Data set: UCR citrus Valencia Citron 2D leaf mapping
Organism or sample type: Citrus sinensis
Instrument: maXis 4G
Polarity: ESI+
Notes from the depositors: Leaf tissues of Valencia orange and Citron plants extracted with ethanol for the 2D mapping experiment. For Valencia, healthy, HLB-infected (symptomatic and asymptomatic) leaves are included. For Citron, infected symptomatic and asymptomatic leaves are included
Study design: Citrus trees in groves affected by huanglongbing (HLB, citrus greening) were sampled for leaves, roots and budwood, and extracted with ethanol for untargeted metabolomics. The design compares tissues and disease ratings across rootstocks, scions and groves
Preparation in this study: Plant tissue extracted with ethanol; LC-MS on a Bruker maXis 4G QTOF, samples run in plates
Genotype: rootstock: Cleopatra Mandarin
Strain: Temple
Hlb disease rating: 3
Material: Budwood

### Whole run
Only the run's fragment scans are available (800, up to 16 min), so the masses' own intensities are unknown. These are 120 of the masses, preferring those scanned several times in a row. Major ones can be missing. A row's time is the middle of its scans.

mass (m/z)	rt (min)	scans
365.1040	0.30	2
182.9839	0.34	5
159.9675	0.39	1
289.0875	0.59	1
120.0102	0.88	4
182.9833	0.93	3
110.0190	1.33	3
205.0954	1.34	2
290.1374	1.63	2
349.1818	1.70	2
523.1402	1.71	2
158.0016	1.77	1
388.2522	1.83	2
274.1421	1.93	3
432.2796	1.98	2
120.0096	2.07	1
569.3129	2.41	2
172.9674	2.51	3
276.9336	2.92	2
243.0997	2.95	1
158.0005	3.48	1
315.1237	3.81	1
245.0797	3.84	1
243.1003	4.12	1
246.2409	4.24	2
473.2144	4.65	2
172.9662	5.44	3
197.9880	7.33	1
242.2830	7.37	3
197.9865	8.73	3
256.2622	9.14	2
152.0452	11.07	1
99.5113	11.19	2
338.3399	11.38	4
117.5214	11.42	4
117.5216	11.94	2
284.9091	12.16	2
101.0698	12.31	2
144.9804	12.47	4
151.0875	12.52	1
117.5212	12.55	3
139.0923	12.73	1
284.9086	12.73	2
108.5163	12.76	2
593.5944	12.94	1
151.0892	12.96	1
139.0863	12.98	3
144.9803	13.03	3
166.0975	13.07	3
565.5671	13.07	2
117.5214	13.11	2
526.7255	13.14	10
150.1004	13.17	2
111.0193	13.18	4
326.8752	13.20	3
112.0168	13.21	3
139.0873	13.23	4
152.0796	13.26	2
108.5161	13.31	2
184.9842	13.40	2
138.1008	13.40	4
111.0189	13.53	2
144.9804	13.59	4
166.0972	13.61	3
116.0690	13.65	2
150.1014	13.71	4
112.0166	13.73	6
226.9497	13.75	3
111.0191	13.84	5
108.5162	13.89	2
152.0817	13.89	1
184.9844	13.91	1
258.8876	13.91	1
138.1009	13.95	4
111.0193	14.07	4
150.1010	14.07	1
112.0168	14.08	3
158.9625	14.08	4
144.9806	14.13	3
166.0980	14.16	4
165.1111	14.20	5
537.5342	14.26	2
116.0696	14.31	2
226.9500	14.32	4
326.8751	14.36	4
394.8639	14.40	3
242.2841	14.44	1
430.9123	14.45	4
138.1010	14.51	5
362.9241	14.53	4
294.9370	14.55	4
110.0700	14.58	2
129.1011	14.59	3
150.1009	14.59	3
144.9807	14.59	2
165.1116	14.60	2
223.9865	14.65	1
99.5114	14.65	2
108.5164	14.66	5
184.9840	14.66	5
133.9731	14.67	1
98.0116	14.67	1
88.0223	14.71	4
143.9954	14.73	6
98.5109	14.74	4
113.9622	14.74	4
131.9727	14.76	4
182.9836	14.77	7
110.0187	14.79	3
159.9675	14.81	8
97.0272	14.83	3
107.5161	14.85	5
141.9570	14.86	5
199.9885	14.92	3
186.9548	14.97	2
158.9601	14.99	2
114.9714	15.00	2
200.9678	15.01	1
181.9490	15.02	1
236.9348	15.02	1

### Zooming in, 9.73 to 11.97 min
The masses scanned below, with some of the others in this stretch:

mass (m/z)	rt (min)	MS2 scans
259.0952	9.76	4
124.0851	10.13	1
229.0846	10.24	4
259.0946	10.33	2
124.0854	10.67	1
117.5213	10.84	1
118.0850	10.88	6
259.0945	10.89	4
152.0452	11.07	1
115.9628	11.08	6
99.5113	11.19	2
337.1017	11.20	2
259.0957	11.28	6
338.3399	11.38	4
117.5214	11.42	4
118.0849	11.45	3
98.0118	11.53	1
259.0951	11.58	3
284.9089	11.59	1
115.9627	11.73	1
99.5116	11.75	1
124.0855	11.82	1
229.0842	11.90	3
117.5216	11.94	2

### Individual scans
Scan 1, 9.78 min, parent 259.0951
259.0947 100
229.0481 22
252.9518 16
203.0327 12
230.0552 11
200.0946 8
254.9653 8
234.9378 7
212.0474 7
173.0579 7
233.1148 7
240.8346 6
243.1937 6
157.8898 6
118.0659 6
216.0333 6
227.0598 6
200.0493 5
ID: Composition C15H15O4+; not identified further. This scan alone may not settle the call.

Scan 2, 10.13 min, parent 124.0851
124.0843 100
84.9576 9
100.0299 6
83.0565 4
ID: Reads as inorganic or metal-containing ion. This scan alone may not settle the call. (p = 0.73)

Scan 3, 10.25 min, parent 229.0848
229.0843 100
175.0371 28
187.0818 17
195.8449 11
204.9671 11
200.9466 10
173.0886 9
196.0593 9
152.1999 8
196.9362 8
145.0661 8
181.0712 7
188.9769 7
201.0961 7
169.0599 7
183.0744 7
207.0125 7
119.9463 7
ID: Composition C14H13O3+; not identified further. This scan alone may not settle the call.

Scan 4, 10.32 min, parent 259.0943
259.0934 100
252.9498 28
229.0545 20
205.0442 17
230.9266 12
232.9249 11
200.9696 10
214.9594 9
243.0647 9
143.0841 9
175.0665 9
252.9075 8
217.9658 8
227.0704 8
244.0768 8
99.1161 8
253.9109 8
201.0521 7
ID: No annotation.

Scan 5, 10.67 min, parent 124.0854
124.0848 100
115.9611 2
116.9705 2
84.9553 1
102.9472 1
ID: Reads as inorganic or metal-containing ion. This scan alone may not settle the call. (p = 0.70)

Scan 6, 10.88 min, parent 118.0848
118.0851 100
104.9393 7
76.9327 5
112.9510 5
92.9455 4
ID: Reads as inorganic or metal-containing ion. This scan alone may not settle the call. (p = 0.72)

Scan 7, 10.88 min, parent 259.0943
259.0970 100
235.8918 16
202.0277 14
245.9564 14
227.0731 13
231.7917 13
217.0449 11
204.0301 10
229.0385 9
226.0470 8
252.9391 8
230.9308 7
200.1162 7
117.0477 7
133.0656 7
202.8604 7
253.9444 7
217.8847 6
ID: Composition C15H15O4+; not identified further. This scan alone may not settle the call.

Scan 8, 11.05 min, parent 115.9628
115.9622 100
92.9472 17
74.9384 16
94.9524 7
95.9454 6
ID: Reads as inorganic or metal-containing ion. (p = 0.80)

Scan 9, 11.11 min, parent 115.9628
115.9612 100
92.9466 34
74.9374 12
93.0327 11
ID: Reads as inorganic or metal-containing ion. This scan alone may not settle the call. (p = 0.78)

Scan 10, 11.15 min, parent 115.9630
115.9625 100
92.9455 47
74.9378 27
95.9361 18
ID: Reads as inorganic or metal-containing ion. (p = 0.80)

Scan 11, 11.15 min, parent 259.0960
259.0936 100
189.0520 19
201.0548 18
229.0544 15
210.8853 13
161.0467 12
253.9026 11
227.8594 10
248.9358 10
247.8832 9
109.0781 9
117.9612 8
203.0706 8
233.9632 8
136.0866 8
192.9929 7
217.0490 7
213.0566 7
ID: Composition C15H15O4+; not identified further. This scan alone may not settle the call.

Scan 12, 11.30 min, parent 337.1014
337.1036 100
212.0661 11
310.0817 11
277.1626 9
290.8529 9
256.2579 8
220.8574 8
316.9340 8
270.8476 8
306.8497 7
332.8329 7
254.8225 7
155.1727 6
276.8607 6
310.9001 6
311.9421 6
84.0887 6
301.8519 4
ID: Ion formula probably C18H18NaO5+. This scan alone may not settle the call.

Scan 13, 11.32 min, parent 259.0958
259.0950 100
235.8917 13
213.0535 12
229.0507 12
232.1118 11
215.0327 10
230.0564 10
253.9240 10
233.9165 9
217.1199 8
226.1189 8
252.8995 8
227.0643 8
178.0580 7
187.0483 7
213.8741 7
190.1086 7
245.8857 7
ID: Ion formula probably C15H15O4+.

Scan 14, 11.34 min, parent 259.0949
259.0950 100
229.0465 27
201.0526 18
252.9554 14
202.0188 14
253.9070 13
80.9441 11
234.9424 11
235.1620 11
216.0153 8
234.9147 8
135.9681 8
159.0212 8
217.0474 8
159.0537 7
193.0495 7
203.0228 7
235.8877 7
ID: Composition C15H15O4+; not identified further. This scan alone may not settle the call.

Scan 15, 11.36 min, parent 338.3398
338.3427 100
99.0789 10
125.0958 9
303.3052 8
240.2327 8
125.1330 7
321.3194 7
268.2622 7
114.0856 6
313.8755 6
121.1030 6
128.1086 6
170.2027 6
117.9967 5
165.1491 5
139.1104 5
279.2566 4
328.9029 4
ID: Composition C22H44NO+; not identified further. This scan alone may not settle the call.

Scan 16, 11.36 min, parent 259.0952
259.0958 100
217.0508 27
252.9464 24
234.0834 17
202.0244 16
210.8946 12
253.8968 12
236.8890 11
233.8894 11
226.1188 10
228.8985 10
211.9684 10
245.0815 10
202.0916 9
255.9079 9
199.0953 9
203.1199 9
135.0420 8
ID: Composition C15H15O4+; not identified further. This scan alone may not settle the call.

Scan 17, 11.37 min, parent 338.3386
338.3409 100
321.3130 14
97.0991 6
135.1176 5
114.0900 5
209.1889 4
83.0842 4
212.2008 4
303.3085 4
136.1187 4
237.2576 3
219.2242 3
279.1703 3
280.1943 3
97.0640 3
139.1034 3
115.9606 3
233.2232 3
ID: Composition C22H44NO+; not identified further. This scan alone may not settle the call.

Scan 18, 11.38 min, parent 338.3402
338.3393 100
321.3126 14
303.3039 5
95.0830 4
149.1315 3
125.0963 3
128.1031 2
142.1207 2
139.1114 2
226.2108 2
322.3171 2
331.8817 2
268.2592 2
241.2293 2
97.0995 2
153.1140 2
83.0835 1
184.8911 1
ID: Ion formula probably C22H44NO+.

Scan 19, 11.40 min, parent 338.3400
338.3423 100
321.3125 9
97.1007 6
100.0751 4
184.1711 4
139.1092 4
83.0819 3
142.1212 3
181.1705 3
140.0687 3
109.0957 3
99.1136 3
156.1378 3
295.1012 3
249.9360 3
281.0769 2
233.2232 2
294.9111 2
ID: A weak lead: FA 22:1 amide, C22H43NO, [M+H]+.

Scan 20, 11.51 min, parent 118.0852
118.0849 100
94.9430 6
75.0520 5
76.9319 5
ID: Ion formula probably C5H12NO2+. This scan alone may not settle the call.

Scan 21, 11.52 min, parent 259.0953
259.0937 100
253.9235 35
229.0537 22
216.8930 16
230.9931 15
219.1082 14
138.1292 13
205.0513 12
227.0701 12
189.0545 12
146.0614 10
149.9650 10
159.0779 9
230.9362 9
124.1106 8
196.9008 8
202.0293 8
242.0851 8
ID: Composition C15H15O4+; not identified further. This scan alone may not settle the call.

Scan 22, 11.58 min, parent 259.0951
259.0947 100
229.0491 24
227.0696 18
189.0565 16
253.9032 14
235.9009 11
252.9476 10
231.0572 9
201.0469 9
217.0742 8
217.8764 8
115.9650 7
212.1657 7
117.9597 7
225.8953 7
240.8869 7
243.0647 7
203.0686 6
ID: Composition C15H15O4+; not identified further. This scan alone may not settle the call.

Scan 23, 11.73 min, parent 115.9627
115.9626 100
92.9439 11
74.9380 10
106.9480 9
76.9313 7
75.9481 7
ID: Reads as inorganic or metal-containing ion. This scan alone may not settle the call. (p = 0.77)

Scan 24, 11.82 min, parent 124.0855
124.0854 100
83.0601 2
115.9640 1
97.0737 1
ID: Reads as inorganic or metal-containing ion. This scan alone may not settle the call. (p = 0.75)

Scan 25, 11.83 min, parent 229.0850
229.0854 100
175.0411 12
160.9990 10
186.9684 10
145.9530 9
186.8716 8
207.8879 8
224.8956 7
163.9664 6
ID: Composition C14H13O3+; not identified further. This scan alone may not settle the call.

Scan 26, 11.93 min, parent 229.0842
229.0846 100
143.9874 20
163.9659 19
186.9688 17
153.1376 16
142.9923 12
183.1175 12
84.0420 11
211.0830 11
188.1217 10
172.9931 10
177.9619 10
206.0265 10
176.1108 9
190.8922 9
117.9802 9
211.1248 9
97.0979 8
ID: Composition C14H13O3+; not identified further. This scan alone may not settle the call. Some main peaks are unassigned, so the spectrum may be mixed.

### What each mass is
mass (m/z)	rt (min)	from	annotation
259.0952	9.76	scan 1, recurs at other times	probably C15H15O4+ (perhaps background, or a peak's tail)
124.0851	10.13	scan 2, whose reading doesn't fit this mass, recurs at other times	unassigned (perhaps background, or a peak's tail)
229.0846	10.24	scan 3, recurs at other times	probably C14H13O3+ (perhaps background, or a peak's tail)
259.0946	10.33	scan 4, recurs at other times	unassigned (perhaps background, or a peak's tail)
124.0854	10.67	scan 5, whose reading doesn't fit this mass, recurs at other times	unassigned (perhaps background, or a peak's tail)
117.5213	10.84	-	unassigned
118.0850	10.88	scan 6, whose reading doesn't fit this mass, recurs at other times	unassigned (perhaps background, or a peak's tail)
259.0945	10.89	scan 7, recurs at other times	probably C15H15O4+ (perhaps background, or a peak's tail)
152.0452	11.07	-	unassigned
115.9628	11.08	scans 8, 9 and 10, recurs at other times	probably an inorganic or metal-containing ion (perhaps background, or a peak's tail)
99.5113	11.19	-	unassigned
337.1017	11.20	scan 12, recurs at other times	tentatively C18H18NaO5+ (perhaps background, or a peak's tail)
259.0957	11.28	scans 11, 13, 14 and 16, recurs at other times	probably C15H15O4+ (perhaps background, or a peak's tail)
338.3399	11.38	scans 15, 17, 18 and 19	tentatively FA 22:1 amide, C22H43NO [M+H]+, usually a lab contaminant
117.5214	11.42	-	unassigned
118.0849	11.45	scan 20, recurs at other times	tentatively C5H12NO2+ (perhaps background, or a peak's tail)
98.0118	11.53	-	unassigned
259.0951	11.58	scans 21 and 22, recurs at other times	probably C15H15O4+ (perhaps background, or a peak's tail)
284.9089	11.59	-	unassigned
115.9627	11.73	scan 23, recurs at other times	probably an inorganic or metal-containing ion (perhaps background, or a peak's tail)
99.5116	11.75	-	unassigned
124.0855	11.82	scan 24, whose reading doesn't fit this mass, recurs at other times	unassigned (perhaps background, or a peak's tail)
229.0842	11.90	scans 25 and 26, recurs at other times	probably C14H13O3+ (perhaps background, or a peak's tail)
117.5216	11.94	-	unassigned